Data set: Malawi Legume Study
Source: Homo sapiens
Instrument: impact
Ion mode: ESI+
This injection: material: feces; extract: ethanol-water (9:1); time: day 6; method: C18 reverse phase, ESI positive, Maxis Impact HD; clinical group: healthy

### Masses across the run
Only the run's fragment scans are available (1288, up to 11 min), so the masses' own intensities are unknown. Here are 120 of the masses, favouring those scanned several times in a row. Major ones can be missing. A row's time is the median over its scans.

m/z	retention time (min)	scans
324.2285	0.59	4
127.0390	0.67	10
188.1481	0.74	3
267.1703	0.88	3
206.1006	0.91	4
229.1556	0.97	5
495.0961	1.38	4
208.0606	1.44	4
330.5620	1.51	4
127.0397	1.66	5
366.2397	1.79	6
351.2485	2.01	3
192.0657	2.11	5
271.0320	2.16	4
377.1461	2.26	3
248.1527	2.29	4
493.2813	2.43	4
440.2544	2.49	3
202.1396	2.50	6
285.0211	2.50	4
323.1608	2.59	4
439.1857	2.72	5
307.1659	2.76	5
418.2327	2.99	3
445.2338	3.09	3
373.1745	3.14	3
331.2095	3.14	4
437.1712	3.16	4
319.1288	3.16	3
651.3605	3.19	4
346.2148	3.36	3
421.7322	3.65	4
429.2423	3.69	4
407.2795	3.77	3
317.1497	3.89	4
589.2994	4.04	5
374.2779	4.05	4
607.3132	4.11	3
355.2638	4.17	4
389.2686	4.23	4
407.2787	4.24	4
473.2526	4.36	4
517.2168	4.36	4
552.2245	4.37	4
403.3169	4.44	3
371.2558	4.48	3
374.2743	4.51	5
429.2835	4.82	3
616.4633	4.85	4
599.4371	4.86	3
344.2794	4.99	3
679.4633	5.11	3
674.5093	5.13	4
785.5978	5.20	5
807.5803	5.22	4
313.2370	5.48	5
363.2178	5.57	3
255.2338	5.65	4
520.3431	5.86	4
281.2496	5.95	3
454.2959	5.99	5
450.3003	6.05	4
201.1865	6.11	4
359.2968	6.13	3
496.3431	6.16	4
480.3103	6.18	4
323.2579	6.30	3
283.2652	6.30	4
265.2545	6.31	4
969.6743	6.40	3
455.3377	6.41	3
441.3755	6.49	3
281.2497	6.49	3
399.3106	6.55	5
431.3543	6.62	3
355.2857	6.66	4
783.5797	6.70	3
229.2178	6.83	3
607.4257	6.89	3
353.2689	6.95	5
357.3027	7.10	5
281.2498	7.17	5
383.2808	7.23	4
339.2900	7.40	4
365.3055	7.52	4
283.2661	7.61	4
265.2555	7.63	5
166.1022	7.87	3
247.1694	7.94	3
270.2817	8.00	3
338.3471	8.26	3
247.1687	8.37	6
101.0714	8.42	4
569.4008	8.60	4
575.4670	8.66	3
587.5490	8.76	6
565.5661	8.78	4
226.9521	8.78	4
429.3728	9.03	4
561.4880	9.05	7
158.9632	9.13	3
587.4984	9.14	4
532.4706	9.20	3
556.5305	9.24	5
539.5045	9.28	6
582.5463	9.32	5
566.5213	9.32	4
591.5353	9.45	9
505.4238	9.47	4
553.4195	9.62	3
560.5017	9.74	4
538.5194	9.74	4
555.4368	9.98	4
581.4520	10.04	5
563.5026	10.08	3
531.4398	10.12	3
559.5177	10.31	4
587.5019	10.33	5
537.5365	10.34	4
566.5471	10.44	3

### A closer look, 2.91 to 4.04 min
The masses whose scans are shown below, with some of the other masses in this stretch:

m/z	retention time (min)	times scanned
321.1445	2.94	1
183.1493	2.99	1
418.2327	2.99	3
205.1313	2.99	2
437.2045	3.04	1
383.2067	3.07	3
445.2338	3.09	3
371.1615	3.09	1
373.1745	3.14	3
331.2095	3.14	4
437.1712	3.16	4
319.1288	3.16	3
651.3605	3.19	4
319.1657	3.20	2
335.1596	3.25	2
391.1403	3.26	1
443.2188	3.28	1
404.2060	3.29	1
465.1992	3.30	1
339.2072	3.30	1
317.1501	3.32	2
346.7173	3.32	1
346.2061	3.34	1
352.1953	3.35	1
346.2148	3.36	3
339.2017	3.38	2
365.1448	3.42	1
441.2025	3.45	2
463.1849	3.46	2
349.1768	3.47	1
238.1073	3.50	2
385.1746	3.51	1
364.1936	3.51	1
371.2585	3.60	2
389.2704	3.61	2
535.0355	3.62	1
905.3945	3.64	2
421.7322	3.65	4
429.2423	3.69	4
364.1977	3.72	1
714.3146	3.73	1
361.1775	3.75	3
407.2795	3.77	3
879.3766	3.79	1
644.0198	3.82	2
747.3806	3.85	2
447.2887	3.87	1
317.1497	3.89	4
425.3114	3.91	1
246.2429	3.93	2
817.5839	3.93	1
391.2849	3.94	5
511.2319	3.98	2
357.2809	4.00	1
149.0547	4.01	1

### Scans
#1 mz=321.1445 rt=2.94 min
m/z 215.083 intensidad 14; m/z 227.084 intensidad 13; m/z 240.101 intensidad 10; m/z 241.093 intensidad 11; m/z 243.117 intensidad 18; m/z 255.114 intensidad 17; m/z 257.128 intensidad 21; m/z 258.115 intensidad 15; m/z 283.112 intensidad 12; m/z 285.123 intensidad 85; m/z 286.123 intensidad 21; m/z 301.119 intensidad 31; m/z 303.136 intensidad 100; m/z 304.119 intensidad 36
Ion formula probably C16H21N2O5+. Estimated probability 0.86.
Peak formulas, by exact mass:
304.119 = C16H18NO5+ loss of NH3
303.136 = C16H19N2O4+ loss of H2O
285.123 = C16H17N2O3+ loss of 2 H2O
258.115 = C15H16NO3+ loss of CH5NO2
255.114 = C15H15N2O2+
227.084 = C13H11N2O2+
215.083 = C12H11N2O2+

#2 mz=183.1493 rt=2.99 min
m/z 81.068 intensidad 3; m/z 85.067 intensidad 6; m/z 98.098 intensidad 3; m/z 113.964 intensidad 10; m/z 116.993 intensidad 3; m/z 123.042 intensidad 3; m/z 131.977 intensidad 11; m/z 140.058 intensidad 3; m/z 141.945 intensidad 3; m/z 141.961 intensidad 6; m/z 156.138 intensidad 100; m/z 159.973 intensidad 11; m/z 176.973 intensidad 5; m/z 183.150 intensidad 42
Likely formula C10H18N2O ([M+H]+, ion C10H19N2O+). Estimated probability 0.92.
Chance of each structure for C10H18N2O [M+H]+:
2-methyl-2-(oxolan-2-ylmethylamino)butanenitrile, CCC(C)(C#N)NCC1CCCO1: 0.04
2-(oxolan-2-ylmethylamino)pentanenitrile, CCCC(C#N)NCC1CCCO1: 0.03
CN(CC1CCCO1)C(C)(C)C#N: 0.03
none of these: 0.90
Peak formulas, by exact mass:
183.150 = precursor
156.138 = C9H18NO+ loss of HCN
85.067 = C5H9O+ loss of C5H10N2

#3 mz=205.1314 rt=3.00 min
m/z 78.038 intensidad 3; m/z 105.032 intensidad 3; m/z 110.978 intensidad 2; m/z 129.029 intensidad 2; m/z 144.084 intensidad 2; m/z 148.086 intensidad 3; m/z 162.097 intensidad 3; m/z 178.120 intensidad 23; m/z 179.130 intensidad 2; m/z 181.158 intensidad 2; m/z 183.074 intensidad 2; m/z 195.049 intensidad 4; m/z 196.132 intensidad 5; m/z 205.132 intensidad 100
Comes out with scan 2, and together they fit one molecule, C10H18N2O, as [M+H]+ there and [M+Na]+ here. That would make the ion C10H18N2NaO+.
Peak formulas, by exact mass:
205.132 = precursor
178.120 = C9H17NNaO+ loss of HCN

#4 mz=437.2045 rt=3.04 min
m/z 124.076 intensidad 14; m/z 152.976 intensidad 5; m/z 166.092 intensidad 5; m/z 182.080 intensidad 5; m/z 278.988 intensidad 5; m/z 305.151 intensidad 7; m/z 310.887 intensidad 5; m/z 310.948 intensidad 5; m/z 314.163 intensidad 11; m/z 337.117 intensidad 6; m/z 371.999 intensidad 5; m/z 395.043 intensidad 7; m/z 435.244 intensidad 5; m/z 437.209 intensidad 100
Ion formula probably C23H30N2NaO5+. This scan alone may not settle the call. Estimated probability 0.75.
Peak formulas, by exact mass:
437.209 = precursor
337.117 = C17H18N2NaO4+
124.076 = C7H10NO+

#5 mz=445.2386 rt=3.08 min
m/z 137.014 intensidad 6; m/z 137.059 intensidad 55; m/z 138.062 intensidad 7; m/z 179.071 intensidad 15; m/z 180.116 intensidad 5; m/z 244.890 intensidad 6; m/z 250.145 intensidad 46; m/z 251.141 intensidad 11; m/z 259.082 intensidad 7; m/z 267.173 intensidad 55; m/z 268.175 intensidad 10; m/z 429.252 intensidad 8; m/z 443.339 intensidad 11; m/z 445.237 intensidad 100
Ion formula probably C24H33N2O6+. This scan alone may not settle the call. Estimated probability 0.80.
Chance of each structure for C24H32N2O6 [M+H]+:
JBIR-94, COc1cc(CCC(=O)NCCCCNC(=O)CCc2ccc(O)c(OC)c2)ccc1O: 0.29
none of these: 0.71
Peak formulas, by exact mass:
445.237 = precursor
267.173 = C14H23N2O3+
251.141 = C13H19N2O3+
250.145 = C14H20NO3+
179.071 = C10H11O3+
137.059 = C8H9O2+

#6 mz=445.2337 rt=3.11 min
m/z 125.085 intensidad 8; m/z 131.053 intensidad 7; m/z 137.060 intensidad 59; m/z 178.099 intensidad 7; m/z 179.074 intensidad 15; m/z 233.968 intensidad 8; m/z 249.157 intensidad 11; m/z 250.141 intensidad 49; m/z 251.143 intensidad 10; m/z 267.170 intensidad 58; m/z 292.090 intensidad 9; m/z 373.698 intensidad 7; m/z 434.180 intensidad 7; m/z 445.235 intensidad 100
Tentatively JBIR-94, COc1cc(CCC(=O)NCCCCNC(=O)CCc2ccc(O)c(OC)c2)ccc1O or a related isomer (C24H32N2O6, [M+H]+). Estimated probability 0.50.
Chance of each structure for C24H32N2O6 [M+H]+:
JBIR-94, COc1cc(CCC(=O)NCCCCNC(=O)CCc2ccc(O)c(OC)c2)ccc1O: 0.40
none of these: 0.60
Peak formulas, by exact mass:
445.235 = precursor
137.060 = C8H9O2+

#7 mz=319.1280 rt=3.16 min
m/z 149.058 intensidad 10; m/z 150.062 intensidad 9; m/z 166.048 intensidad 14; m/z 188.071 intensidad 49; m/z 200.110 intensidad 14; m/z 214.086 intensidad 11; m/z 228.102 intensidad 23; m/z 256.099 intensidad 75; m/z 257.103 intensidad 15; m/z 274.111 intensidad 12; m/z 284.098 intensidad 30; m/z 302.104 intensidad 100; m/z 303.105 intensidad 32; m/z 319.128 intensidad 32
Composition C16H19N2O5+; not identified further. Estimated probability 0.98.
Peak formulas, by exact mass:
319.128 = precursor
302.104 = C16H16NO5+ loss of NH3
274.111 = C15H16NO4+ loss of CH3NO
256.099 = C15H14NO3+ loss of CH5NO2
228.102 = C14H14NO2+ loss of C2H5NO3
214.086 = C13H12NO2+
200.110 = C13H14NO+
188.071 = C11H10NO2+
149.058 = C4H9N2O4+

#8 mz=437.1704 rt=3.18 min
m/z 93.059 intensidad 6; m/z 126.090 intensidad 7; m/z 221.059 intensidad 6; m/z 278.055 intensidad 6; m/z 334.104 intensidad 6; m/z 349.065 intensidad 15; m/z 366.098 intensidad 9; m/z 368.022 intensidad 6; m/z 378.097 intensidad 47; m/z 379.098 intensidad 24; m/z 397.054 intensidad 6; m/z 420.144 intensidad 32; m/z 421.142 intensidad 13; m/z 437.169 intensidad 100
Ion formula probably C24H25N2O6+. This scan alone may not settle the call. Estimated probability 0.71.
Peak formulas, by exact mass:
437.169 = precursor
421.142 = C23H21N2O6+ loss of CH4
420.144 = C24H22NO6+ loss of NH3
379.098 = C20H15N2O6+ loss of C4H10
378.097 = C21H16NO6+ loss of C3H9N
366.098 = C20H16NO6+ loss of C4H9N

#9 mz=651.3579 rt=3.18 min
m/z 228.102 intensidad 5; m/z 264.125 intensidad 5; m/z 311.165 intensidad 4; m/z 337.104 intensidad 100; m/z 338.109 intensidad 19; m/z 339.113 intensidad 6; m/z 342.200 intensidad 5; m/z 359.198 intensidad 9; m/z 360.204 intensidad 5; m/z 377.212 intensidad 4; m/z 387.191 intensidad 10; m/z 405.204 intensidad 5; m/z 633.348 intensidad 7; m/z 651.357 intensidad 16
Likely formula C32H50N4O10 ([M+H]+, ion C32H51N4O10+). This scan alone may not settle the call. Estimated probability 0.78.
Chance of each structure for C32H50N4O10 [M+H]+:
CC(C)CC(NC(=O)C(Cc1ccccc1)NCC(=O)C(O)C(O)C(O)CO)C(=O)NC(CC(C)C)C(=O)N1CCCC1C(=O)O (in silico): 0.13
none of these: 0.87
Peak formulas, by exact mass:
651.357 = precursor
633.348 = C32H49N4O9+ loss of H2O
377.212 = C20H29N2O5+
342.200 = C23H24N3+
264.125 = C14H18NO4+
228.102 = C14H14NO2+

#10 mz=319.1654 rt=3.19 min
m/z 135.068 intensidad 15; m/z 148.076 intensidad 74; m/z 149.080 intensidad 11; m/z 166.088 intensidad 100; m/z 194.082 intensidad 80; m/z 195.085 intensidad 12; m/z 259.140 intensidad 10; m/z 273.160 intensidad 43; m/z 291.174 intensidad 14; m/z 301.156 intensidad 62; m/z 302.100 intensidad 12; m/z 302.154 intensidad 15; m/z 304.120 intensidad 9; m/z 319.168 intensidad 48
Likely formula C17H22N2O4 ([M+H]+, ion C17H23N2O4+). Estimated probability 0.93.
Peak formulas, by exact mass:
319.168 = precursor
301.156 = C17H21N2O3+ loss of H2O
291.174 = C16H23N2O3+ loss of CO
273.160 = C16H21N2O2+ loss of CH2O2
194.082 = C10H12NO3+
166.088 = C9H12NO2+
148.076 = C9H10NO+

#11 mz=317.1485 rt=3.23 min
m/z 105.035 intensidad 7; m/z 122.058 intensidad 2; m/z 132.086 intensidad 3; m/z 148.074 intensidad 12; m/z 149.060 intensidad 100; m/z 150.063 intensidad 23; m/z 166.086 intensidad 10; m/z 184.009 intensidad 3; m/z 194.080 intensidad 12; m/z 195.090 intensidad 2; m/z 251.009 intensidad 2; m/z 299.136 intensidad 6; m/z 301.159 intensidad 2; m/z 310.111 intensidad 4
Ion formula probably C17H21N2O4+. This scan alone may not settle the call. Estimated probability 0.90.
Peak formulas, by exact mass:
166.086 = C9H12NO2+
149.060 = C9H9O2+
105.035 = C7H5O+

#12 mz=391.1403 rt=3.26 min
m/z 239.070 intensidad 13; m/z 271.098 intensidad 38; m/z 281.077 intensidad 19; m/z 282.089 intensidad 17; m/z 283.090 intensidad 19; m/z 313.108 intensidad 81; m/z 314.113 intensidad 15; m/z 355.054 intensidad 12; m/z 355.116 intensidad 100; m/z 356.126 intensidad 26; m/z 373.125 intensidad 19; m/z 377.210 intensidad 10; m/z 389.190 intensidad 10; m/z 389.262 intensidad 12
Ion formula probably C20H23O8+. Estimated probability 0.60.
Peak formulas, by exact mass:
355.116 = C20H19O6+ loss of 2 H2O
313.108 = C18H17O5+ loss of C2H6O3
271.098 = C16H15O4+
239.070 = C15H11O3+

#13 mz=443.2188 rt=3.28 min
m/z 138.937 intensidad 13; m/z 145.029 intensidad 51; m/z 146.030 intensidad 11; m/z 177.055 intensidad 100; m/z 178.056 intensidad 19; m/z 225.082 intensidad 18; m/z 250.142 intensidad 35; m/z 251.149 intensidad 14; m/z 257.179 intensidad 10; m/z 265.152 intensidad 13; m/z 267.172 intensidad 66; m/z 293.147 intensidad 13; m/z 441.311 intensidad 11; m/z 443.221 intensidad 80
Ion formula probably C24H31N2O6+. Estimated probability 0.52.
Peak formulas, by exact mass:
443.221 = precursor
267.172 = C14H23N2O3+
251.149 = C11H23O6+
177.055 = C10H9O3+
145.029 = C9H5O2+

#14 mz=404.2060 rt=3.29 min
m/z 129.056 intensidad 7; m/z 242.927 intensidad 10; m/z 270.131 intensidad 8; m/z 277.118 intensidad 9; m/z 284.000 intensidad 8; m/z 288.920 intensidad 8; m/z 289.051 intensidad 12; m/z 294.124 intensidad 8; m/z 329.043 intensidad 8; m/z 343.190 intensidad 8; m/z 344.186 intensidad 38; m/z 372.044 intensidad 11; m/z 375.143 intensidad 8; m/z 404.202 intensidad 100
Ion formula probably C20H31NNaO6+. This scan alone may not settle the call.

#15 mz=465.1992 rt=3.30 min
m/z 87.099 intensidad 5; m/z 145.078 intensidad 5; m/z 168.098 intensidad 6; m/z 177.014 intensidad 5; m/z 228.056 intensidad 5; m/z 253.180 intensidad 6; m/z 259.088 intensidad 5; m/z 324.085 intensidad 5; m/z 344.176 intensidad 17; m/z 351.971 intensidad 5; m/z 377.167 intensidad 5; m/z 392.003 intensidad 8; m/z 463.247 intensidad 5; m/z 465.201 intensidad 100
Ion formula probably C24H30N2NaO6+. This ion alone may not settle the call. Estimated probability 0.73.
Peak formulas, by exact mass:
465.201 = precursor
324.085 = C16H15NNaO5+
259.088 = C15H12N2NaO+
145.078 = C9H9N2+

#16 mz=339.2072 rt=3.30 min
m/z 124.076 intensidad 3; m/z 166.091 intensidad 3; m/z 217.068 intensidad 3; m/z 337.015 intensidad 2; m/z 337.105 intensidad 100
Ion formula probably C21H27N2O2+. This scan alone may not settle the call. Some main peaks are unassigned, so the spectrum may be mixed.

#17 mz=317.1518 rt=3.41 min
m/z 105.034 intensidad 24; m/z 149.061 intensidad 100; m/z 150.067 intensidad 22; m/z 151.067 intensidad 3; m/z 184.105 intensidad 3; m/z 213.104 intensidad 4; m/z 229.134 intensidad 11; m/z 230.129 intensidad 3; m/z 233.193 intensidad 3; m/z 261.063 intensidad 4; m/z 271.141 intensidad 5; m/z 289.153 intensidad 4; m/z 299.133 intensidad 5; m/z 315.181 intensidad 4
Likely formula C17H20N2O4 ([M+H]+, ion C17H21N2O4+). Estimated probability 0.78.
Peak formulas, by exact mass:
229.134 = C14H17N2O+ loss of C3H4O3
213.104 = C13H13N2O+
149.061 = C9H9O2+
105.034 = C7H5O+

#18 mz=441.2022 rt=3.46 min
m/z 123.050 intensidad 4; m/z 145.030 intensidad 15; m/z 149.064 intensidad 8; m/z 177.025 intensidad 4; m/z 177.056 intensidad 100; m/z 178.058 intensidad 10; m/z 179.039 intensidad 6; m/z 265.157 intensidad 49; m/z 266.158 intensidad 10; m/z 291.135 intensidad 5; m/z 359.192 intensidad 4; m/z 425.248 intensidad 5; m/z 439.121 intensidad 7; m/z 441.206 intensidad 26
Likely Diferuloyl putrescine, COc1cc(C=CC(=O)NCCCCNC(=O)C=Cc2ccc(O)c(OC)c2)ccc1O or a close isomer (C24H28N2O6, [M+H]+). Estimated probability 0.76. Class: Cinnamic acids and derivatives.
Chance of each structure for C24H28N2O6 [M+H]+:
Diferuloyl putrescine, COc1cc(C=CC(=O)NCCCCNC(=O)C=Cc2ccc(O)c(OC)c2)ccc1O: 0.47
COc1ccc(C=CC(=O)NCCCCNC(=O)C=Cc2ccc(OC)c(O)c2)cc1O: 0.15
COc1cc(C=CC(=O)N(CCCCN)C(=O)C=Cc2ccc(O)c(OC)c2)ccc1O: 0.06
none of these: 0.32
Peak formulas, by exact mass:
441.206 = precursor
291.135 = C15H19N2O4+
266.158 = C18H20NO+
177.056 = C10H9O3+
145.030 = C9H5O2+

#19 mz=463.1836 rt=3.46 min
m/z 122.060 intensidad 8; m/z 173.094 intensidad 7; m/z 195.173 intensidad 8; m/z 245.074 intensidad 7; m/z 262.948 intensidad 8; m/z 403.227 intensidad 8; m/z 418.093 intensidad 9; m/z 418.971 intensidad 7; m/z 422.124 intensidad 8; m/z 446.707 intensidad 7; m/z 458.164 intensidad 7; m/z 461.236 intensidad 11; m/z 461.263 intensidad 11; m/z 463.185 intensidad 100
Appears at about the same time as scan 18, and together they fit one molecule, C24H28N2O6, as [M+H]+ there and [M+Na]+ here. The ion is then C24H28N2NaO6+.

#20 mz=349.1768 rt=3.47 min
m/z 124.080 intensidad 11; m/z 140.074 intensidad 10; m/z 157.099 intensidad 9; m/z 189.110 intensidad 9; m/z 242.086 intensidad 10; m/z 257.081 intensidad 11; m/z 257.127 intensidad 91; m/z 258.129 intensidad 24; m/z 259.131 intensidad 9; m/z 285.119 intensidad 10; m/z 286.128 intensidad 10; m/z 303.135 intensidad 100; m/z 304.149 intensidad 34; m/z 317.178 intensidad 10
Likely formula C18H24N2O5 ([M+H]+, ion C18H25N2O5+). This scan alone may not settle the call. Estimated probability 0.72.
Peak formulas, by exact mass:
303.135 = C16H19N2O4+ loss of C2H6O
257.081 = C15H13O4+
157.099 = C7H13N2O2+

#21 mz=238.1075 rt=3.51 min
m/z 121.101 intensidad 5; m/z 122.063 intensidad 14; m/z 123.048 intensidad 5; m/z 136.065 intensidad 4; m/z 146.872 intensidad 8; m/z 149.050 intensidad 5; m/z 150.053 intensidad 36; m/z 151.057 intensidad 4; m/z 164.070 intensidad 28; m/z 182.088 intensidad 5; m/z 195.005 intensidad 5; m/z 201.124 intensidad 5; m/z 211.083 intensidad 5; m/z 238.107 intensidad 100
Ion formula probably C12H16NO4+.

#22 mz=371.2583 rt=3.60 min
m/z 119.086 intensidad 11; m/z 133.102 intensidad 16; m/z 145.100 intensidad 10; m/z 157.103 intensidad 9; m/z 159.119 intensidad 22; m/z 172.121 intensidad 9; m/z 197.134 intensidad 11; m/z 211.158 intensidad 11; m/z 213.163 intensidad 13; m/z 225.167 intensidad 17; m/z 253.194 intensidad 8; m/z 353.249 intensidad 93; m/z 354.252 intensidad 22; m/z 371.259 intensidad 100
Composition C24H35O3+; not identified further. Estimated probability 0.99.
Peak formulas, by exact mass:
371.259 = precursor
353.249 = C24H33O2+ loss of H2O
253.194 = C19H25+
225.167 = C17H21+
213.163 = C16H21+
197.134 = C15H17+
159.119 = C12H15+
157.103 = C12H13+
133.102 = C10H13+
119.086 = C9H11+

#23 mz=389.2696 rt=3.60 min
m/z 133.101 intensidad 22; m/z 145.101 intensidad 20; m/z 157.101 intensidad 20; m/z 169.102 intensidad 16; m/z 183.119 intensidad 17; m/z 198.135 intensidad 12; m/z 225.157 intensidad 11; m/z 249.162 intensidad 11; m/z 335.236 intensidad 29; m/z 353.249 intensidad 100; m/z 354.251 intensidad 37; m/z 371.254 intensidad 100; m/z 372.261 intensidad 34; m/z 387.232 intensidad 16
Composition C24H37O4+; not identified further. Estimated probability 1.00. Class: Steroids and steroid derivatives.
Chance of each structure:
3,12-Diketocholanic acid, CC(CCC(=O)O)C1CCC2C3CCC4CC(=O)CCC4(C)C3CC(=O)C12C as [M+H]+: 0.07
3beta,7alpha,12alpha-Trihydroxychol-5-en-24-oic Acid, CC(CCC(=O)O)C1CCC2C3C(O)C=C4CC(O)CCC4(C)C3CC(O)C12C as [M+H-H2O]+: 0.04
none of these: 0.89
Peak formulas, by exact mass:
353.249 = C24H33O2+ loss of 2 H2O
335.236 = C24H31O+ loss of 3 H2O
183.119 = C14H15+
169.102 = C13H13+
157.101 = C12H13+
145.101 = C11H13+
133.101 = C10H13+

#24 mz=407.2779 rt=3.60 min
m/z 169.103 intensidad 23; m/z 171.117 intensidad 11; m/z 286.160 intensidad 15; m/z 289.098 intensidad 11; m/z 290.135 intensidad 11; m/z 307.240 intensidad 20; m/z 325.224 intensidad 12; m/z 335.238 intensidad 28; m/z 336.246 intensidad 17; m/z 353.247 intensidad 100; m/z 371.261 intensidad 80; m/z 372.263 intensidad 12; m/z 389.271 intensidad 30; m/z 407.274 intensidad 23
Composition C24H39O5+; not identified further. Estimated probability 0.97. Class: Steroids and steroid derivatives.
Peak formulas, by exact mass:
389.271 = C24H37O4+ loss of H2O
371.261 = C24H35O3+ loss of 2 H2O
353.247 = C24H33O2+ loss of 3 H2O
335.238 = C24H31O+
171.117 = C13H15+
169.103 = C13H13+

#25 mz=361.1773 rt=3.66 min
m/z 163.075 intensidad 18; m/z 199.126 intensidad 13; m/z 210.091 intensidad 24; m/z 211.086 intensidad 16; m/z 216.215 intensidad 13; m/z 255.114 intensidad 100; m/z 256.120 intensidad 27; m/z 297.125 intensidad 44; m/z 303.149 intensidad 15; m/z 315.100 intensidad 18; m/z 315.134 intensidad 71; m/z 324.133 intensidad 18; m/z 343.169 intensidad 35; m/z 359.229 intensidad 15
[M+H]+ of C19H24N2O5; best candidate, uncertain: CCOC(=O)C(=NO)C1=NC2(CCCC2)Cc2cc(OC)c(OC)cc21. Estimated probability 0.68.
Chance of each structure for C19H24N2O5 [M+H]+:
CCOC(=O)C(=NO)C1=NC2(CCCC2)Cc2cc(OC)c(OC)cc21: 0.68
none of these: 0.32
Peak formulas, by exact mass:
343.169 = C19H23N2O4+ loss of H2O
315.134 = C17H19N2O4+ loss of C2H6O
297.125 = C17H17N2O3+
255.114 = C15H15N2O2+
210.091 = C14H12NO+
199.126 = C13H15N2+
163.075 = C10H11O2+

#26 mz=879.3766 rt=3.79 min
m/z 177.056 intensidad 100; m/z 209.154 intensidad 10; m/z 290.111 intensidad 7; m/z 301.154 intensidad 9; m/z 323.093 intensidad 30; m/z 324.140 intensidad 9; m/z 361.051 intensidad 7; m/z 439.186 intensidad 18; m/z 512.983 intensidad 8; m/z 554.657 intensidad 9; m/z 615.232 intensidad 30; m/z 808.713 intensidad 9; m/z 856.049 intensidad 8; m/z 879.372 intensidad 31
Ion formula probably C48H55N4O12+. This scan alone may not settle the call. Estimated probability 0.71.
Peak formulas, by exact mass:
290.111 = C8H20NO10+
209.154 = C13H21O2+
177.056 = C10H9O3+

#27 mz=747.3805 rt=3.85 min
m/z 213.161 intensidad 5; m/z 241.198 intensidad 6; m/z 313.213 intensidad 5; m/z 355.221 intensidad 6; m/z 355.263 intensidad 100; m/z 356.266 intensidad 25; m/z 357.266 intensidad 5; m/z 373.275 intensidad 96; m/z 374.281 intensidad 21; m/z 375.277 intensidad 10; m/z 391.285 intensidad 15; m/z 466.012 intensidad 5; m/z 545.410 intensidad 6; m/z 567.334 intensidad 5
Likely formula C36H58O16 ([M+H]+, ion C36H59O16+). Estimated probability 0.95. Class: Steroids and steroid derivatives.
Chance of each structure for C36H58O16 [M+H]+:
CC(CCC(=O)O)C1CCC2C3C(O)CC4CC(OC5OC(C(=O)O)C(OC6OC(CO)C(O)C(O)C6O)C(O)C5O)CCC4(C)C3CC(O)C12C (in silico): 0.09
CC(CCC(=O)O)C1CCC2C3C(O)CC4CC(OC5OC(C(=O)O)C(O)C(OC6OC(CO)C(O)C(O)C6O)C5O)CCC4(C)C3CC(O)C12C (in silico): 0.07
none of these: 0.84
Peak formulas, by exact mass:
567.334 = C34H47O7+
391.285 = C24H39O4+
373.275 = C24H37O3+
355.263 = C24H35O2+
241.198 = C18H25+

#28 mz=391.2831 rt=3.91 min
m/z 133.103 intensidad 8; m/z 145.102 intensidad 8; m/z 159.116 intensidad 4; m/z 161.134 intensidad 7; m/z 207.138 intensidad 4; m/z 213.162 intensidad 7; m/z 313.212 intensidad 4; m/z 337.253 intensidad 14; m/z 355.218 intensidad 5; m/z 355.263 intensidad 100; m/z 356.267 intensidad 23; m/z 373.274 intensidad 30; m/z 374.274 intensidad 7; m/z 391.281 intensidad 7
Likely cholic acid, CC(CCC(=O)O)C1CCC2C3C(O)CC4CC(O)CCC4(C)C3CC(O)C12C or a close isomer (C24H40O5, [M+H-H2O]+). Estimated probability 0.74.
Chance of each structure:
cholic acid, CC(CCC(=O)O)C1CCC2C3C(O)CC4CC(O)CCC4(C)C3CC(O)C12C as [M+H-H2O]+: 0.35
CC(CCC(=O)O)C1CCC2C3CCC4CC(O)CCC4(C)C34OC4CC12C as [M+H]+: 0.04
3beta-Hydroxy-11-oxo-5beta-cholan-24-oic Acid, CC(CCC(=O)O)C1CCC2C3CCC4CC(O)CCC4(C)C3C(=O)CC12C as [M+H]+: 0.04
CC(CCC(=O)O)C1CCC2C3C(O)CC4CC(O)CCC4(C)C3C(O)CC12C as [M+H-H2O]+: 0.04
3alpha,12alpha,15alpha-Trihydroxy-5beta-cholan-24-oic Acid, CC(CCC(=O)O)C1CC(O)C2C3CCC4CC(O)CCC4(C)C3CC(O)C12C as [M+H-H2O]+: 0.04
none of these: 0.49
Peak formulas, by exact mass:
373.274 = C24H37O3+ loss of H2O
355.263 = C24H35O2+ loss of 2 H2O
337.253 = C24H33O+ loss of 3 H2O
207.138 = C13H19O2+
161.134 = C12H17+
145.102 = C11H13+
133.103 = C10H13+

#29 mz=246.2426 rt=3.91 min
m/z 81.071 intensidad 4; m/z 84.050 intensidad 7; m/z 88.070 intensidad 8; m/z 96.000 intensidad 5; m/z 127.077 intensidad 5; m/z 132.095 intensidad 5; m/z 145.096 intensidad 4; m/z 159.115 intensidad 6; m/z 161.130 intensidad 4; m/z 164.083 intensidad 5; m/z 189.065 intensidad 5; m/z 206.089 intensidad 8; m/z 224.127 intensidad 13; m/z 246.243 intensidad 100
Ion formula probably C14H32NO2+. This scan alone may not settle the call.

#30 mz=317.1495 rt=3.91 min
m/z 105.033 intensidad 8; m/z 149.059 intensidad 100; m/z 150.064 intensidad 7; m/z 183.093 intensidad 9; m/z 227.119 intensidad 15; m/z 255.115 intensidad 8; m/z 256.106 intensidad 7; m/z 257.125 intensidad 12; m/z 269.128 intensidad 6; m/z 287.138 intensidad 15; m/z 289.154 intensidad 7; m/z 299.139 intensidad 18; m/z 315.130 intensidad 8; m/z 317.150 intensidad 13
Ion formula probably C17H21N2O4+.

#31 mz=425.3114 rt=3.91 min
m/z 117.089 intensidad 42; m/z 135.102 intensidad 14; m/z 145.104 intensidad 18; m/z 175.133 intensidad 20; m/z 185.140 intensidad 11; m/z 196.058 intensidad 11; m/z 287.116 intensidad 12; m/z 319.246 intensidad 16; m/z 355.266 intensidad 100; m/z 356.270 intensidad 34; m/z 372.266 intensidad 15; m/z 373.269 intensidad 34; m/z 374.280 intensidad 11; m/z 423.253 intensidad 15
Ion formula probably C21H45O8+. This scan alone may not settle the call. Some main peaks are unassigned, so the spectrum may be mixed.

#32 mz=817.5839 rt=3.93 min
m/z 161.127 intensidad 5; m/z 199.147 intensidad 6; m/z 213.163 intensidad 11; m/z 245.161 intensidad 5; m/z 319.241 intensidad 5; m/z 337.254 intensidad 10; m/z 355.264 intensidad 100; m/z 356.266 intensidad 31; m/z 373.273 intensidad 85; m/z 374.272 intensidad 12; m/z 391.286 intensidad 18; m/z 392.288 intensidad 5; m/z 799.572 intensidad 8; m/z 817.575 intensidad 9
Elutes with scan 28, and together they fit one molecule, C24H40O5, as [M+H-H2O]+ there and [2M+H]+ here. That would make the ion C48H81O10+.
Peak formulas, by exact mass:
799.572 = C48H79O9+ loss of H2O
391.286 = C24H39O4+
373.273 = C24H37O3+
355.264 = C24H35O2+
337.254 = C24H33O+
319.241 = C24H31+
213.163 = C16H21+
199.147 = C15H19+

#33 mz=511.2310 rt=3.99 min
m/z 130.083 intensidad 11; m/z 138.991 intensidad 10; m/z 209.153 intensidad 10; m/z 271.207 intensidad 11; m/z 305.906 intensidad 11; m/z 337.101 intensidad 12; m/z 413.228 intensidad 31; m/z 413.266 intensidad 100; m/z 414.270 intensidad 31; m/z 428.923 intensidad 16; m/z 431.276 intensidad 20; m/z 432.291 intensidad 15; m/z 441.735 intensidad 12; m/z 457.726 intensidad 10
Ion formula probably C24H40NaO8S+. Estimated probability 0.54.
Peak formulas, by exact mass:
431.276 = C24H40NaO5+ loss of SO3
413.266 = C24H38NaO4+ loss of H2O4S
337.101 = C13H21O8S+

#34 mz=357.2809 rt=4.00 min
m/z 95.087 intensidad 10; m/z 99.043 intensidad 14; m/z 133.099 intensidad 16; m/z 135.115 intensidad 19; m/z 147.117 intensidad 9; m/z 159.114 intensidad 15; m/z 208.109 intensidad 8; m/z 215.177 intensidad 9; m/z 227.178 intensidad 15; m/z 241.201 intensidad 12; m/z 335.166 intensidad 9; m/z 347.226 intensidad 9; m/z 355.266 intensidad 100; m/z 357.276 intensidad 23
Composition C24H37O2+; not identified further. This scan alone may not settle the call.

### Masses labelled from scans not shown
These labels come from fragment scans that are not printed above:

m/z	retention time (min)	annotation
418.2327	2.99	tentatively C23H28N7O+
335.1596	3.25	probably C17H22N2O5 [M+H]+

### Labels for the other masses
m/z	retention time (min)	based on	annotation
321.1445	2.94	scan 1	tentatively C16H21N2O5+
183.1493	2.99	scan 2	probably C10H18N2O [M+H]+
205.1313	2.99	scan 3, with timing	probably [M+Na]+ of the molecule that gives 183.1493 (C10H18N2O)
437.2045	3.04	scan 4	tentatively C23H30N2NaO5+
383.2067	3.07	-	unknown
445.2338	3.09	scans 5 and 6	tentatively JBIR-94 or an isomer, C24H32N2O6 [M+H]+
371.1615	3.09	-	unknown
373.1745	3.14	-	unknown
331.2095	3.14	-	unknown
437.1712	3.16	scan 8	tentatively C24H25N2O6+
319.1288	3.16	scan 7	C16H19N2O5+
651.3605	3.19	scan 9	probably C32H50N4O10 [M+H]+
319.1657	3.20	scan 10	probably C17H22N2O4 [M+H]+
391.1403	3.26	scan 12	tentatively C20H23O8+
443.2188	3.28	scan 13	tentatively C24H31N2O6+
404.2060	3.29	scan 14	tentatively C20H31NNaO6+
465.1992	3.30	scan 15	tentatively C24H30N2NaO6+
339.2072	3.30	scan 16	tentatively C21H27N2O2+ (the spectrum may be mixed)
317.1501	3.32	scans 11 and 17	probably C17H20N2O4 [M+H]+
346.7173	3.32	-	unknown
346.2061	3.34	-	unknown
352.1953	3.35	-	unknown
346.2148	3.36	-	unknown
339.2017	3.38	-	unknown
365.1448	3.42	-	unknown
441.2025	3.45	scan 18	likely Diferuloyl putrescine or an isomer, C24H28N2O6 [M+H]+
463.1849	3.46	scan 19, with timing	probably [M+Na]+ of the molecule that gives 441.2025 (likely Diferuloyl putrescine or an isomer)
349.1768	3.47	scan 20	probably C18H24N2O5 [M+H]+
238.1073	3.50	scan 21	tentatively C12H16NO4+
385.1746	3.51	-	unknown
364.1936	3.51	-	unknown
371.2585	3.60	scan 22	C24H35O3+
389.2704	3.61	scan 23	C24H37O4+
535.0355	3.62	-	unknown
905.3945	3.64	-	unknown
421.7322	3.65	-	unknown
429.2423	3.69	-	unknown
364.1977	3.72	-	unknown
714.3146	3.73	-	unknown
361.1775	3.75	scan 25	tentatively CCOC(=O)C(=NO)C1=NC2(CCCC2)Cc2cc(OC)c(OC)cc21, C19H24N2O5 [M+H]+
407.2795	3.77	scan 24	C24H39O5+
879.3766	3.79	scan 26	tentatively C48H55N4O12+
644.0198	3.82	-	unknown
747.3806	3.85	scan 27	probably C36H58O16 [M+H]+
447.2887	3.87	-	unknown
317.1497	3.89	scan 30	tentatively C17H21N2O4+
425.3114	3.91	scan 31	tentatively C21H45O8+ (the spectrum may be mixed)
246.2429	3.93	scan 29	tentatively C14H32NO2+
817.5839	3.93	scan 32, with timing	probably [2M+H]+ of the molecule that gives 391.2849 (likely cholic acid or an isomer)
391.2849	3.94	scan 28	likely cholic acid or an isomer, C24H40O5 [M+H-H2O]+
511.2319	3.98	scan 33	tentatively C24H40NaO8S+
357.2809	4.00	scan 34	probably C24H37O2+
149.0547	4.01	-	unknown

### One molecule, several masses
- At 2.99 min, 2 masses probably come from one molecule, C10H18N2O: 183.1493 [M+H]+ and 205.1313 [M+Na]+.
- At 3.45 min, 2 masses probably come from one molecule, likely Diferuloyl putrescine or an isomer (C24H28N2O6): 441.2025 [M+H]+ and 463.1849 [M+Na]+.
- At 3.94 min, 2 masses probably come from one molecule, likely cholic acid or an isomer (C24H40O5): 391.2849 [M+H-H2O]+ and 817.5839 [2M+H]+.